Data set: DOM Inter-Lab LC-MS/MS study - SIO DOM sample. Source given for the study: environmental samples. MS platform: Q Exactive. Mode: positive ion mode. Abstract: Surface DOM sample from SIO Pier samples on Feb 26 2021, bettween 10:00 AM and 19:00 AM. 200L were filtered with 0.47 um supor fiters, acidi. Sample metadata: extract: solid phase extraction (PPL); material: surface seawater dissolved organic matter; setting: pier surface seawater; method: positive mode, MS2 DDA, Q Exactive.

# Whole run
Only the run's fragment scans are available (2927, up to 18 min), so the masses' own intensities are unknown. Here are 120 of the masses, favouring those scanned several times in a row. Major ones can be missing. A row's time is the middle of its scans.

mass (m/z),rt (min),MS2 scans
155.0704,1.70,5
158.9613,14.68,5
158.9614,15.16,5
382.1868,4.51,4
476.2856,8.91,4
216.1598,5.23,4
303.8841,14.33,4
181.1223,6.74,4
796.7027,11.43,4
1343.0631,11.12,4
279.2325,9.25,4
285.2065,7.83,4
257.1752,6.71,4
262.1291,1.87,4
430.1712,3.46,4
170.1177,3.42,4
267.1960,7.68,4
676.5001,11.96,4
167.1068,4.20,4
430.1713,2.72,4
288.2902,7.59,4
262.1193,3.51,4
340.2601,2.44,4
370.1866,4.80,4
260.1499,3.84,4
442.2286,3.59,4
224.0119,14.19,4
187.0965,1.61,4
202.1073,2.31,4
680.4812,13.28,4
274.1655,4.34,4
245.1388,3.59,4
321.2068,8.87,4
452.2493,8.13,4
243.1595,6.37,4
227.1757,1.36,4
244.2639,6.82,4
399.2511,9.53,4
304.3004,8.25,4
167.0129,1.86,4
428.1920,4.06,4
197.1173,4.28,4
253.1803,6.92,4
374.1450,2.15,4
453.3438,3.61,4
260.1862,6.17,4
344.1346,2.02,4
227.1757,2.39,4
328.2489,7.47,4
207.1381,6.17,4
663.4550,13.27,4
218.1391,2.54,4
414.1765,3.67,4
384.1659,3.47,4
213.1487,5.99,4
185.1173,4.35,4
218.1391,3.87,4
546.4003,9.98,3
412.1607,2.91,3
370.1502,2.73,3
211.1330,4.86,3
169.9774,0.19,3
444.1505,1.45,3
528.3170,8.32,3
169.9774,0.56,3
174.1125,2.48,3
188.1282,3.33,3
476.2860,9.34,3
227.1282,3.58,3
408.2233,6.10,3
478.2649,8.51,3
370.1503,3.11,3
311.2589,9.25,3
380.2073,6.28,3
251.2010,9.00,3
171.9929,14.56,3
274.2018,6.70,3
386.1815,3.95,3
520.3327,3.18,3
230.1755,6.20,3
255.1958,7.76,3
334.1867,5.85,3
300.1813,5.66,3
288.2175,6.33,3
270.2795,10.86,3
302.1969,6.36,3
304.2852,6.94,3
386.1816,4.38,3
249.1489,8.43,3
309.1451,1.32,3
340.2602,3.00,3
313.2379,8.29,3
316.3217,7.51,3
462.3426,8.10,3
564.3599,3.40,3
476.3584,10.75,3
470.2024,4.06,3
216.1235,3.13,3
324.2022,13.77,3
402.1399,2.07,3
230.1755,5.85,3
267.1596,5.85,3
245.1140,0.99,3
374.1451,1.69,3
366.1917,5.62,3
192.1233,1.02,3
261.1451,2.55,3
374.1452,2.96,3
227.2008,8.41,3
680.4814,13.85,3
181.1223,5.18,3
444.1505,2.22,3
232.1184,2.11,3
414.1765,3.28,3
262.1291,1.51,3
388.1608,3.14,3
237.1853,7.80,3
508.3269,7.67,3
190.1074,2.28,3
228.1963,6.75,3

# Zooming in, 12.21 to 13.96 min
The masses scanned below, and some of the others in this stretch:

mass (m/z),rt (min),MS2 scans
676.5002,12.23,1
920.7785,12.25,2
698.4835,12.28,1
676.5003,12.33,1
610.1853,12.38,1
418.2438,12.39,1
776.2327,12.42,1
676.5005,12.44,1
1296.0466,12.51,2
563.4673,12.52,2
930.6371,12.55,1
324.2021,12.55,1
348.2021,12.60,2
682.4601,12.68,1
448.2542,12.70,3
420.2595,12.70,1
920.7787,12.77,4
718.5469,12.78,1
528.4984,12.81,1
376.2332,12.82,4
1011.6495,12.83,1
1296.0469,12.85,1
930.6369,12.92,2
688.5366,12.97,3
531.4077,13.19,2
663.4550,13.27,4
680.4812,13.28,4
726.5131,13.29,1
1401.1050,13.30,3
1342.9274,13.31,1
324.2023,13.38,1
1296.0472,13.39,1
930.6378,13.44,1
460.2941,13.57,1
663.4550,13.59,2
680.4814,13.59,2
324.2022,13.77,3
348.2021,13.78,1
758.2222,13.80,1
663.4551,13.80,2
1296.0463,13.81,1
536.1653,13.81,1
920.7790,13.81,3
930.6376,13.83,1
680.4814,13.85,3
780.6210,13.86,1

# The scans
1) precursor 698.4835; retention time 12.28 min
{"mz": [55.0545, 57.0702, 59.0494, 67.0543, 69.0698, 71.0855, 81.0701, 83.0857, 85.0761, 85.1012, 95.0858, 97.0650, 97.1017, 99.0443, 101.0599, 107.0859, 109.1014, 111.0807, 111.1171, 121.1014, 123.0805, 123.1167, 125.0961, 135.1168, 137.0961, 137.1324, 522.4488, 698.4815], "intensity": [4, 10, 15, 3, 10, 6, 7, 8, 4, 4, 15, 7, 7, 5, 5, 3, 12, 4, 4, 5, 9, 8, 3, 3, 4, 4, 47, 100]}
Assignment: Likely formula C36H69NO10 ([M+Na]+, ion C36H69NNaO10+). This ion alone may not settle the call.
Assigned peaks:
  m/z 698.4815 precursor
  m/z 522.4488 C30H61NNaO4+
  m/z 137.1324 C10H17+
  m/z 137.0961 C9H13O+
  m/z 135.1168 C10H15+
  m/z 125.0961 C8H13O+
  m/z 123.1167 C9H15+
  m/z 111.1171 C8H15+
  m/z 111.0807 C7H11O+
  m/z 109.1014 C8H13+
  m/z 107.0859 C8H11+
  m/z 101.0599 C5H9O2+
  m/z 99.0443 C5H7O2+
  m/z 97.1017 C7H13+
  m/z 97.0650 C6H9O+
  m/z 95.0858 C7H11+
  m/z 85.1012 C6H13+
  m/z 83.0857 C6H11+
  m/z 81.0701 C6H9+
  m/z 71.0855 C5H11+
  m/z 69.0698 C5H9+
  m/z 67.0543 C5H7+
  m/z 59.0494 C3H7O+
  m/z 57.0702 C4H9+
  m/z 55.0545 C4H7+

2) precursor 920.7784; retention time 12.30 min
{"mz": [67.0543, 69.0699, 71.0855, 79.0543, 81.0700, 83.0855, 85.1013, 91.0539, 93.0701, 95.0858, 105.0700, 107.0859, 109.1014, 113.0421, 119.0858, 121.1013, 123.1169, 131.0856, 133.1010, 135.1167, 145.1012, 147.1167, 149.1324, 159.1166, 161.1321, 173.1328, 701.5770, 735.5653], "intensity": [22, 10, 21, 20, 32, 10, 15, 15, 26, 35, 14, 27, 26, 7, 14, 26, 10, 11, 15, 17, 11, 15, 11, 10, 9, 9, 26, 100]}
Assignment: Small ions: 173.1328 C13H17+, 161.1321 C12H17+, 159.1166 C12H15+, 149.1324 C11H17+, 147.1167 C11H15+, 145.1012 C11H13+, 135.1167 C10H15+, 133.1010 C10H13+, 131.0856 C10H11+, 123.1169 C9H15+, 119.0858 C9H11+, 109.1014 C8H13+, 107.0859 C8H11+, 105.0700 C8H9+, 95.0858 C7H11+, 93.0701 C7H9+, 91.0539 C7H7+, 85.1013 C6H13+, 83.0855 C6H11+, 81.0700 C6H9+, 79.0543 C6H7+, 71.0855 C5H11+, 69.0699 C5H9+, 67.0543 C5H7+. Possible markers: 91.0539 (benzyl or tropylium).

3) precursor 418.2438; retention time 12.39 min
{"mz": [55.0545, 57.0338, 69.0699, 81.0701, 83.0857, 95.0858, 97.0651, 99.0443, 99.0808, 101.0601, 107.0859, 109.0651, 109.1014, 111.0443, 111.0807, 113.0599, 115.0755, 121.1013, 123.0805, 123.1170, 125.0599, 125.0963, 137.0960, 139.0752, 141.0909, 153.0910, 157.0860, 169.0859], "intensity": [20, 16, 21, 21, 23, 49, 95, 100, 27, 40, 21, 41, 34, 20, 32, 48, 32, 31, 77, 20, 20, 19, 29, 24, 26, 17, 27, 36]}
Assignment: Tentative composition C20H36NO8+.
Assigned peaks:
  m/z 169.0859 C9H13O3+
  m/z 157.0860 C8H13O3+
  m/z 153.0910 C9H13O2+
  m/z 141.0909 C8H13O2+
  m/z 139.0752 C8H11O2+
  m/z 137.0960 C9H13O+
  m/z 125.0963 C8H13O+
  m/z 125.0599 C7H9O2+
  m/z 123.1170 C9H15+
  m/z 115.0755 C6H11O2+
  m/z 113.0599 C6H9O2+
  m/z 111.0807 C7H11O+
  m/z 111.0443 C6H7O2+
  m/z 109.1014 C8H13+
  m/z 109.0651 C7H9O+
  m/z 107.0859 C8H11+
  m/z 101.0601 C5H9O2+
  m/z 99.0808 C6H11O+
  m/z 99.0443 C5H7O2+
  m/z 97.0651 C6H9O+
  m/z 95.0858 C7H11+
  m/z 83.0857 C6H11+
  m/z 81.0701 C6H9+
  m/z 69.0699 C5H9+
  m/z 57.0338 C3H5O+
  m/z 55.0545 C4H7+

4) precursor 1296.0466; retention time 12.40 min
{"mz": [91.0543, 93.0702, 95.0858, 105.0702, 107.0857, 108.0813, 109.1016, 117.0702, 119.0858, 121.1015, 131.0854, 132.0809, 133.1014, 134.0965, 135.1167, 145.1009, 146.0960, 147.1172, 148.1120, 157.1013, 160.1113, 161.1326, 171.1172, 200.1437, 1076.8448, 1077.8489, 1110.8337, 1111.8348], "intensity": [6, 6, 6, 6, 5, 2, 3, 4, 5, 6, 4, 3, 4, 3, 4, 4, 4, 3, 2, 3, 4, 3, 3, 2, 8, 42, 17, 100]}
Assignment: Small ions: 105.0702 C8H9+, 95.0858 C7H11+, 93.0702 C7H9+, 91.0543 C7H7+.

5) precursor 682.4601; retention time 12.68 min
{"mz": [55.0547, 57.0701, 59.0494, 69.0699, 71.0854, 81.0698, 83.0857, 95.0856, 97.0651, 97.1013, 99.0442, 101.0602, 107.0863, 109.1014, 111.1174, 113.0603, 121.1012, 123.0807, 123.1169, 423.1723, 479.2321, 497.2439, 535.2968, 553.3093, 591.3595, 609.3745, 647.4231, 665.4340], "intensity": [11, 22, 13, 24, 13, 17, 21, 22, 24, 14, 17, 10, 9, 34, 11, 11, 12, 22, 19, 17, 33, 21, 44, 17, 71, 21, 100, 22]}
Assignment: Neutral losses: NH3 to 665.4340, H2O + NH3 to 647.4231. Small ions: 123.1169 C9H15+, 113.0603 C6H9O2+, 111.1174 C8H15+, 109.1014 C8H13+, 107.0863 C8H11+, 101.0602 C5H9O2+, 99.0442 C5H7O2+, 97.1013 C7H13+, 97.0651 C6H9O+, 95.0856 C7H11+, 83.0857 C6H11+, 81.0698 C6H9+, 71.0854 C5H11+, 69.0699 C5H9+, 59.0494 C3H7O+, 57.0701 C4H9+, 55.0547 C4H7+.

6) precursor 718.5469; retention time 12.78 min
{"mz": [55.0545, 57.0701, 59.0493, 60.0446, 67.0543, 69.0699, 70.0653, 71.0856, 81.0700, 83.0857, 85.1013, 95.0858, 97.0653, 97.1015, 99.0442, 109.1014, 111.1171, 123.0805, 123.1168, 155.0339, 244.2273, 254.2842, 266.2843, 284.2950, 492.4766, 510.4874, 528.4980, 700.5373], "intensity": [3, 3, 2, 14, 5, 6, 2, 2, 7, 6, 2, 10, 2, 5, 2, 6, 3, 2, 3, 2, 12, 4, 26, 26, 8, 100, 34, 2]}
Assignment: Likely formula C39H75NO10 ([M+H]+, ion C39H76NO10+). Class: Sphingolipids.
Assigned peaks:
  m/z 528.4980 C32H66NO4+
  m/z 510.4874 C32H64NO3+
  m/z 492.4766 C32H62NO2+
  m/z 284.2950 C18H38NO+
  m/z 266.2843 C18H36N+
  m/z 244.2273 C14H30NO2+
  m/z 109.1014 C8H13+
  m/z 97.1015 C7H13+
  m/z 95.0858 C7H11+
  m/z 83.0857 C6H11+
  m/z 81.0700 C6H9+
  m/z 69.0699 C5H9+
  m/z 67.0543 C5H7+
  m/z 60.0446 C2H6NO+
Candidates for C39H75NO10 [M+H]+, with the chance of each:
  0.16 CCCCCCCCCCCCCCCC(O)C(COC1OC(C(=O)OC)C(O)C(O)C1O)NC(=O)C(O)CCCCCCCCCCCC
  0.84 none of these

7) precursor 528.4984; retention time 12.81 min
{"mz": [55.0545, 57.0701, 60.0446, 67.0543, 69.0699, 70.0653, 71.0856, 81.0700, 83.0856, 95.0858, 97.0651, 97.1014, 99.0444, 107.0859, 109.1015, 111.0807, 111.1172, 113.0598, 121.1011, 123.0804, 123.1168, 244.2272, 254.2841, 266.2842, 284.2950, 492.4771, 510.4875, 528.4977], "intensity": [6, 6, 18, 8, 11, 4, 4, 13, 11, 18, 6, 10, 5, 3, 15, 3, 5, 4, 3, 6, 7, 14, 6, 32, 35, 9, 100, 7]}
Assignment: Ion formula C32H66NO4+; adduct and structure open.
Assigned peaks:
  m/z 528.4977 precursor
  m/z 510.4875 C32H64NO3+ (loss of H2O)
  m/z 492.4771 C32H62NO2+ (loss of 2 H2O)
  m/z 284.2950 C18H38NO+
  m/z 266.2842 C18H36N+
  m/z 254.2841 C17H36N+
  m/z 244.2272 C14H30NO2+
  m/z 123.1168 C9H15+
  m/z 111.1172 C8H15+
  m/z 109.1015 C8H13+
  m/z 99.0444 C5H7O2+
  m/z 97.1014 C7H13+
  m/z 97.0651 C6H9O+
  m/z 95.0858 C7H11+
  m/z 83.0856 C6H11+
  m/z 81.0700 C6H9+
  m/z 70.0653 C4H8N+
  m/z 69.0699 C5H9+
  m/z 67.0543 C5H7+
  m/z 60.0446 C2H6NO+
  m/z 57.0701 C4H9+
  m/z 55.0545 C4H7+

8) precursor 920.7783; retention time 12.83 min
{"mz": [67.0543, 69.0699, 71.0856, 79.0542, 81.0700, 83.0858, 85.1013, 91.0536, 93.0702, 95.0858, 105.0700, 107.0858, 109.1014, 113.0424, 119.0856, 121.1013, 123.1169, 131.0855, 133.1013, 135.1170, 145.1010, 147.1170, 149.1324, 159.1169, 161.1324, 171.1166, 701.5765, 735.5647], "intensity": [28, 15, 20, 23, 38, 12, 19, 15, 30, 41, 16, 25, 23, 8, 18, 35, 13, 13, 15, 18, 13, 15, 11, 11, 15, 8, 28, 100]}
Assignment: Small ions: 171.1166 C13H15+, 161.1324 C12H17+, 159.1169 C12H15+, 149.1324 C11H17+, 147.1170 C11H15+, 145.1010 C11H13+, 135.1170 C10H15+, 133.1013 C10H13+, 131.0855 C10H11+, 123.1169 C9H15+, 119.0856 C9H11+, 109.1014 C8H13+, 107.0858 C8H11+, 105.0700 C8H9+, 95.0858 C7H11+, 93.0702 C7H9+, 91.0536 C7H7+, 85.1013 C6H13+, 83.0858 C6H11+, 81.0700 C6H9+, 79.0542 C6H7+, 71.0856 C5H11+, 69.0699 C5H9+, 67.0543 C5H7+.

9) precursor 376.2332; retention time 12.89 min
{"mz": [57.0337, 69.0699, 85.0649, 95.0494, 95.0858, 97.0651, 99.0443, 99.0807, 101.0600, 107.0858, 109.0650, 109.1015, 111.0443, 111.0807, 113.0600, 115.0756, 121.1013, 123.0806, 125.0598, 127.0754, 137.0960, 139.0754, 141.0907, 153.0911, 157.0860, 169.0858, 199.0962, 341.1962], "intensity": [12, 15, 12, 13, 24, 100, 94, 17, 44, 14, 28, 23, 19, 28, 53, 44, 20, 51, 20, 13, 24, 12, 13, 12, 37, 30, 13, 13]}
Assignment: Likely formula C18H30O7 ([M+NH4]+, ion C18H34NO7+).
Assigned peaks:
  m/z 341.1962 C18H29O6+ (loss of H2O + NH3)
  m/z 199.0962 C10H15O4+
  m/z 169.0858 C9H13O3+
  m/z 157.0860 C8H13O3+
  m/z 153.0911 C9H13O2+
  m/z 141.0907 C8H13O2+
  m/z 139.0754 C8H11O2+
  m/z 137.0960 C9H13O+
  m/z 127.0754 C7H11O2+
  m/z 125.0598 C7H9O2+
  m/z 115.0756 C6H11O2+
  m/z 113.0600 C6H9O2+
  m/z 111.0807 C7H11O+
  m/z 111.0443 C6H7O2+
  m/z 109.1015 C8H13+
  m/z 109.0650 C7H9O+
  m/z 107.0858 C8H11+
  m/z 101.0600 C5H9O2+
  m/z 99.0807 C6H11O+
  m/z 99.0443 C5H7O2+
  m/z 97.0651 C6H9O+
  m/z 95.0858 C7H11+
  m/z 95.0494 C6H7O+
  m/z 85.0649 C5H9O+
  m/z 69.0699 C5H9+
  m/z 57.0337 C3H5O+

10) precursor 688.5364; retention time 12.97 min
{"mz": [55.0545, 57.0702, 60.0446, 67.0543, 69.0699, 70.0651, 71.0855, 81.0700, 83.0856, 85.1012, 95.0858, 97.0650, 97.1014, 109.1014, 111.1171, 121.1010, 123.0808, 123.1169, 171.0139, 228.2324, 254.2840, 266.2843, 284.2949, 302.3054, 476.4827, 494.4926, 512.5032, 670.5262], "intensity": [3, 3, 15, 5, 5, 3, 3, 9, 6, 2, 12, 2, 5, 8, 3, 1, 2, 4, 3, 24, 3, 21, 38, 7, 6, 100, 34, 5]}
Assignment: Likely alpha-glucuronyl ceramide, CCCCCCCCCCCCCCCC(O)C(COC1OC(C(=O)O)C(O)C(O)C1O)NC(=O)CCCCCCCCCCCCC or a close isomer (C38H73NO9, [M+H]+).
Assigned peaks:
  m/z 670.5262 C38H72NO8+ (loss of H2O)
  m/z 512.5032 C32H66NO3+
  m/z 494.4926 C32H64NO2+
  m/z 476.4827 C32H62NO+
  m/z 302.3054 C18H40NO2+
  m/z 284.2949 C18H38NO+
  m/z 266.2843 C18H36N+
  m/z 228.2324 C14H30NO+
  m/z 109.1014 C8H13+
  m/z 97.1014 C7H13+
  m/z 95.0858 C7H11+
  m/z 83.0856 C6H11+
  m/z 81.0700 C6H9+
  m/z 69.0699 C5H9+
  m/z 67.0543 C5H7+
  m/z 60.0446 C2H6NO+

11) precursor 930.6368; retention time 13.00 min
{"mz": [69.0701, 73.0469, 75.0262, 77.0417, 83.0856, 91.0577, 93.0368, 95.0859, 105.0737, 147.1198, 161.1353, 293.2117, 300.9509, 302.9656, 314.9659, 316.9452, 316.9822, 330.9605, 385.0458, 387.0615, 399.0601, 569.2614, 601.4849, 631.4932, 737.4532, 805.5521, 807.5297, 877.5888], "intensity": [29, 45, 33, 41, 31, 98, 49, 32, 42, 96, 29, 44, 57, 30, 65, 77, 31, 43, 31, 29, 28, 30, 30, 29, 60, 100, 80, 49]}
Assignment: Small ions: 95.0859 C7H11+, 83.0856 C6H11+, 69.0701 C5H9+.

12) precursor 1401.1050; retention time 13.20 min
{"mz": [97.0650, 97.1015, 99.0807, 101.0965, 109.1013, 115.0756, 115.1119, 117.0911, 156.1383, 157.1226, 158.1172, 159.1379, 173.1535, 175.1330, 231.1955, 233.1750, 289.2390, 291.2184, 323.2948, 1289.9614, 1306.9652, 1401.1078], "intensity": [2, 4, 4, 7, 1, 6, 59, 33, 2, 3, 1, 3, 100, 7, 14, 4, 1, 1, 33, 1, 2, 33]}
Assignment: Small ions: 117.0911 C6H13O2+, 115.1119 C7H15O+, 115.0756 C6H11O2+, 101.0965 C6H13O+.

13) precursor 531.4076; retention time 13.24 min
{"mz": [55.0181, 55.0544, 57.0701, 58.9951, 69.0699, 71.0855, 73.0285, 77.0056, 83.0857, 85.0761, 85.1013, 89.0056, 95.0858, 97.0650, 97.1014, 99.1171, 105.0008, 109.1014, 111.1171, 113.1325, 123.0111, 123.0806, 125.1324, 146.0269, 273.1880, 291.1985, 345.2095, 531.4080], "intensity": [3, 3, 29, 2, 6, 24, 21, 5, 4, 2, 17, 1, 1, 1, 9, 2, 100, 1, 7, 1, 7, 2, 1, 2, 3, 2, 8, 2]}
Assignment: [M+H]+ of C30H58O5S; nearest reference CCCCCCCCCCCCOC(=O)CCSCCC(=O)OCCCCCCC(O)CCCCC, or a close isomer. The spectrum does not place double bonds or branches.
Assigned peaks:
  m/z 531.4080 precursor
  m/z 345.2095 C18H33O4S+
  m/z 291.1985 C15H31O3S+
  m/z 273.1880 C15H29O2S+
  m/z 125.1324 C9H17+
  m/z 123.0111 C3H7O3S+
  m/z 113.1325 C8H17+
  m/z 111.1171 C8H15+
  m/z 105.0008 C3H5O2S+
  m/z 99.1171 C7H15+
  m/z 97.1014 C7H13+
  m/z 89.0056 C3H5OS+
  m/z 85.1013 C6H13+
  m/z 83.0857 C6H11+
  m/z 77.0056 C2H5OS+
  m/z 73.0285 C3H5O2+
  m/z 71.0855 C5H11+

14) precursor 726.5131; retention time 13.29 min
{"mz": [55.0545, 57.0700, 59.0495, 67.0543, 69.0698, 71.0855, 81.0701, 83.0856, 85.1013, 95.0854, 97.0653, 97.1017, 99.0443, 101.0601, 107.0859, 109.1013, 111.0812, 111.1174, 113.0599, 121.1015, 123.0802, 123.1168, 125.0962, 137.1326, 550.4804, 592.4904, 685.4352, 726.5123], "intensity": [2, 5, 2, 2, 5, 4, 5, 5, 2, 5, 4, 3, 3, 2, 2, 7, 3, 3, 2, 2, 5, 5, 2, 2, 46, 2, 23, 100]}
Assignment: Neutral losses: C6H8O6 to 550.4804. Small ions: 123.1168 C9H15+, 111.1174 C8H15+, 111.0812 C7H11O+, 109.1013 C8H13+, 99.0443 C5H7O2+, 97.1017 C7H13+, 97.0653 C6H9O+, 95.0854 C7H11+, 85.1013 C6H13+, 83.0856 C6H11+, 81.0701 C6H9+, 71.0855 C5H11+, 69.0698 C5H9+, 67.0543 C5H7+, 57.0700 C4H9+.

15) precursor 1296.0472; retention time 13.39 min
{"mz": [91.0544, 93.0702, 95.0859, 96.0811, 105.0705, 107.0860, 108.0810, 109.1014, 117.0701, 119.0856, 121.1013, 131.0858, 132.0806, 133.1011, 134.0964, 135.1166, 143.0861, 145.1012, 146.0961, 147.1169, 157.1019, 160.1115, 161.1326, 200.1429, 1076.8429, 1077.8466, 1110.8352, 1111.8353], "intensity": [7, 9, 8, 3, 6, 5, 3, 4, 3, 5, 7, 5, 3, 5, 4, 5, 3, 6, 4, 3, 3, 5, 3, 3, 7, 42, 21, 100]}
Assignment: Small ions: 145.1012 C11H13+, 133.1011 C10H13+, 131.0858 C10H11+, 119.0856 C9H11+, 107.0860 C8H11+, 105.0705 C8H9+, 95.0859 C7H11+, 93.0702 C7H9+, 91.0544 C7H7+.

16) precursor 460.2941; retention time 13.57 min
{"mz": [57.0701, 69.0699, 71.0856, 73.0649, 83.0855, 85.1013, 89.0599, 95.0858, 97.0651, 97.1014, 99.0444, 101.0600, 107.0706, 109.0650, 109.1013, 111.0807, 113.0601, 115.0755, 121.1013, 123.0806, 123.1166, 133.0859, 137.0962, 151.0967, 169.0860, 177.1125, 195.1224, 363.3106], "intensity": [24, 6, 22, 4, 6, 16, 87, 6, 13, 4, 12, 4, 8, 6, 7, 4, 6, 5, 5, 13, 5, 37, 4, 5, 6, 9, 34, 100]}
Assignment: Tentatively CCCCCCCCCCCCOCCOCCOCCOCCOS(=O)(=O)O or a related isomer (C20H42O8S, [M+NH4]+).
Assigned peaks:
  m/z 363.3106 C20H43O5+ (loss of H3NO3S)
  m/z 195.1224 C8H19O5+
  m/z 177.1125 C8H17O4+
  m/z 169.0860 C9H13O3+
  m/z 151.0967 C6H15O4+
  m/z 137.0962 C9H13O+
  m/z 133.0859 C6H13O3+
  m/z 123.1166 C9H15+
  m/z 115.0755 C6H11O2+
  m/z 113.0601 C6H9O2+
  m/z 111.0807 C7H11O+
  m/z 109.1013 C8H13+
  m/z 109.0650 C7H9O+
  m/z 107.0706 C4H11O3+
  m/z 101.0600 C5H9O2+
  m/z 99.0444 C5H7O2+
  m/z 97.1014 C7H13+
  m/z 97.0651 C6H9O+
  m/z 95.0858 C7H11+
  m/z 89.0599 C4H9O2+
  m/z 85.1013 C6H13+
  m/z 83.0855 C6H11+
  m/z 73.0649 C4H9O+
  m/z 71.0856 C5H11+
  m/z 69.0699 C5H9+
  m/z 57.0701 C4H9+

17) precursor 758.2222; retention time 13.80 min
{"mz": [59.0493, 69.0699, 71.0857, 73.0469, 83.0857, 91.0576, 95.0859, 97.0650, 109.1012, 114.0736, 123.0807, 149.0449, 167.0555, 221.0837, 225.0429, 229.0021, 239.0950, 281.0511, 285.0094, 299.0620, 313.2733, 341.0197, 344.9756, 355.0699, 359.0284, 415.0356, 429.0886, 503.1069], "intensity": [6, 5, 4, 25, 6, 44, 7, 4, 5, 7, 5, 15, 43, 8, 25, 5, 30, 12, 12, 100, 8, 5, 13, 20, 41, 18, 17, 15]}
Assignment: Small ions: 149.0449 C5H9O5+, 95.0859 C7H11+, 83.0857 C6H11+, 59.0493 C3H7O+.

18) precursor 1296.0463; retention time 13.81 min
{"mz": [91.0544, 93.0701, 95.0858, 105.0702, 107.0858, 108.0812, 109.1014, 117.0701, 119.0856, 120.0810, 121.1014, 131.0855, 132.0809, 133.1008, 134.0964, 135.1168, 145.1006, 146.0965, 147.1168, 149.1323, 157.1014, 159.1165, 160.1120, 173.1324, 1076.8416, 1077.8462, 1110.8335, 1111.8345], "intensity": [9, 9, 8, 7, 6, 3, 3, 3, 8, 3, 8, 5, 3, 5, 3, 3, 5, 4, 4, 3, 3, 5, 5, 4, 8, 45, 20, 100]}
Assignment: Small ions: 119.0856 C9H11+, 107.0858 C8H11+, 105.0702 C8H9+, 95.0858 C7H11+, 93.0701 C7H9+, 91.0544 C7H7+.

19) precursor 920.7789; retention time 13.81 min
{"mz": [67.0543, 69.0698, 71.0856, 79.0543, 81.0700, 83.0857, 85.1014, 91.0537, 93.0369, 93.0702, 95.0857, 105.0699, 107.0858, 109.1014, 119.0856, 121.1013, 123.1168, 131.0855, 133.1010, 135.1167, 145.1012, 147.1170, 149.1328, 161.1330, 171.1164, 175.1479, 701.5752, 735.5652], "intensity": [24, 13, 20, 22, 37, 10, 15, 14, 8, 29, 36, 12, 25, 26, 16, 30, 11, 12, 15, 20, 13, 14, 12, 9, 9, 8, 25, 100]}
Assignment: Small ions: 171.1164 C13H15+, 161.1330 C12H17+, 149.1328 C11H17+, 147.1170 C11H15+, 145.1012 C11H13+, 135.1167 C10H15+, 133.1010 C10H13+, 131.0855 C10H11+, 123.1168 C9H15+, 119.0856 C9H11+, 109.1014 C8H13+, 107.0858 C8H11+, 105.0699 C8H9+, 95.0857 C7H11+, 93.0702 C7H9+, 91.0537 C7H7+, 85.1014 C6H13+, 83.0857 C6H11+, 81.0700 C6H9+, 79.0543 C6H7+, 71.0856 C5H11+, 69.0698 C5H9+, 67.0543 C5H7+.

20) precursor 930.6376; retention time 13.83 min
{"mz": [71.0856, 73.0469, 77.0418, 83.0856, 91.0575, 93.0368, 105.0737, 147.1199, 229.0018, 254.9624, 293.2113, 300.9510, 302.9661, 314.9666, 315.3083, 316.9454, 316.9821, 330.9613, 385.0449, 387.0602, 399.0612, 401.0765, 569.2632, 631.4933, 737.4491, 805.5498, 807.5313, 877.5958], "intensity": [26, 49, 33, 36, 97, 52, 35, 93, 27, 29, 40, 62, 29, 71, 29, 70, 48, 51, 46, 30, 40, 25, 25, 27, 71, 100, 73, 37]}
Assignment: Small ions: 83.0856 C6H11+, 71.0856 C5H11+.

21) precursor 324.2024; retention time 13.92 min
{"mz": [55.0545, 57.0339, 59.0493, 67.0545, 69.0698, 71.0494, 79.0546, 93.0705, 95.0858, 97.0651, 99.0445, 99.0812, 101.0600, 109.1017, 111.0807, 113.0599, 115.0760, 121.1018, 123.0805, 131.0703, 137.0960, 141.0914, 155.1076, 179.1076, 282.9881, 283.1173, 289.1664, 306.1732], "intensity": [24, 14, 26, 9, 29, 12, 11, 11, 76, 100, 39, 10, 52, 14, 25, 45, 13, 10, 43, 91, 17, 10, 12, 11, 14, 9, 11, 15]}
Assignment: Likely formula C14H26O7 ([M+NH4]+, ion C14H30NO7+).
Assigned peaks:
  m/z 179.1076 C11H15O2+
  m/z 155.1076 C9H15O2+
  m/z 141.0914 C8H13O2+
  m/z 137.0960 C9H13O+
  m/z 131.0703 C6H11O3+
  m/z 115.0760 C6H11O2+
  m/z 113.0599 C6H9O2+
  m/z 111.0807 C7H11O+
  m/z 109.1017 C8H13+
  m/z 101.0600 C5H9O2+
  m/z 99.0812 C6H11O+
  m/z 99.0445 C5H7O2+
  m/z 97.0651 C6H9O+
  m/z 95.0858 C7H11+
  m/z 93.0705 C7H9+
  m/z 79.0546 C6H7+
  m/z 71.0494 C4H7O+
  m/z 69.0698 C5H9+
  m/z 67.0545 C5H7+
  m/z 59.0493 C3H7O+
  m/z 57.0339 C3H5O+
  m/z 55.0545 C4H7+

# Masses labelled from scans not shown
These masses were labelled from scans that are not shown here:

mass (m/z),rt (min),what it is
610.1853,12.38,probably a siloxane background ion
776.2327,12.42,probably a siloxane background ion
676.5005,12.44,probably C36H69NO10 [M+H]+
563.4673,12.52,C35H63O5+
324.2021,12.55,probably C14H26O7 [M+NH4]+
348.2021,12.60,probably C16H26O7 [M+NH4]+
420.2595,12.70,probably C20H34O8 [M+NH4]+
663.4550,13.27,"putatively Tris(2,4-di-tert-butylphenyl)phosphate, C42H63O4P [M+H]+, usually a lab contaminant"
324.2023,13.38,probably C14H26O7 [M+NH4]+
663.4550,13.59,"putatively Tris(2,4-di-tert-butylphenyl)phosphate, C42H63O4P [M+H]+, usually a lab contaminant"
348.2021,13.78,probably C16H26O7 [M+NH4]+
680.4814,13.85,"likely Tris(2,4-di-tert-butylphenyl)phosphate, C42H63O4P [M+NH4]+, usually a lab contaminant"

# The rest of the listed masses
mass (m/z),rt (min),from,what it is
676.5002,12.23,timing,probably [M+H]+ of the molecule that gives 698.4835 (C36H69NO10)
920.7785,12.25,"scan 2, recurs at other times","no label (perhaps background, or a peak's tail)"
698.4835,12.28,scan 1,probably C36H69NO10 [M+Na]+
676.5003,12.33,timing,probably [M+H]+ of the molecule that gives 698.4835 (C36H69NO10)
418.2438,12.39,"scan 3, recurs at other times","tentatively C20H36NO8+ (perhaps background, or a peak's tail)"
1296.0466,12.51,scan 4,no label
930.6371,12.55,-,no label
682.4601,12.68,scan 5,no label
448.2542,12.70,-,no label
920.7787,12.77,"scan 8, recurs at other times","no label (perhaps background, or a peak's tail)"
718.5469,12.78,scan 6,probably C39H75NO10 [M+H]+
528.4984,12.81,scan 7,C32H66NO4+
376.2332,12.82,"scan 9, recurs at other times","probably C18H30O7 [M+NH4]+ (perhaps background, or a peak's tail)"
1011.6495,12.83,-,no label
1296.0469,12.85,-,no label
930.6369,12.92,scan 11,no label
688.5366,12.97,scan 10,"likely alpha-glucuronyl ceramide or an isomer, C38H73NO9 [M+H]+"
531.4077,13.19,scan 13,"tentatively CCCCCCCCCCCCOC(=O)CCSCCC(=O)OCCCCCCC(O)CCCCC or an isomer, C30H58O5S [M+H]+, usually a lab contaminant"
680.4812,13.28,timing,"probably [M+NH4]+ of the molecule that gives 663.4550 (putatively Tris(2,4-di-tert-butylphenyl)phosphate), usually a lab contaminant"
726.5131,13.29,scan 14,no label
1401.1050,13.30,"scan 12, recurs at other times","no label (perhaps background, or a peak's tail)"
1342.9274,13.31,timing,"probably [2M+NH4]+ of the molecule that gives 663.4550 (putatively Tris(2,4-di-tert-butylphenyl)phosphate), usually a lab contaminant"
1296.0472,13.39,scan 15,no label
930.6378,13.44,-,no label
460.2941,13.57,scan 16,"tentatively CCCCCCCCCCCCOCCOCCOCCOCCOS(=O)(=O)O or an isomer, C20H42O8S [M+NH4]+, usually a lab contaminant"
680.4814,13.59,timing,"probably [M+NH4]+ of the molecule that gives 663.4550 (putatively Tris(2,4-di-tert-butylphenyl)phosphate), usually a lab contaminant"
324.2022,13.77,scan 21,probably C14H26O7 [M+NH4]+
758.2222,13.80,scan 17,no label
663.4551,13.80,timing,"probably [M+H]+ of the molecule that gives 680.4814 (likely Tris(2,4-di-tert-butylphenyl)phosphate), usually a lab contaminant"
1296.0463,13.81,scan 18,no label
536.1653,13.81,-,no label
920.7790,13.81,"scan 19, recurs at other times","no label (perhaps background, or a peak's tail)"
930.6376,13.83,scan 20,no label
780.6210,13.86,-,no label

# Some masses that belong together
- At 12.28 min, 3 masses probably come from one molecule, C36H69NO10: 698.4835 [M+Na]+, 676.5002 [M+H]+ and 676.5003 [M+H]+.
- At 13.27 min, 3 masses probably come from one molecule, putatively Tris(2,4-di-tert-butylphenyl)phosphate (C42H63O4P), usually a lab contaminant: 663.4550 [M+H]+, 680.4812 [M+NH4]+ and 1342.9274 [2M+NH4]+.
- At 13.59 min, 2 masses probably come from one molecule, putatively Tris(2,4-di-tert-butylphenyl)phosphate (C42H63O4P), usually a lab contaminant: 663.4550 [M+H]+ and 680.4814 [M+NH4]+.
- At 13.85 min, 2 masses probably come from one molecule, likely Tris(2,4-di-tert-butylphenyl)phosphate (C42H63O4P), usually a lab contaminant: 680.4814 [M+NH4]+ and 663.4551 [M+H]+.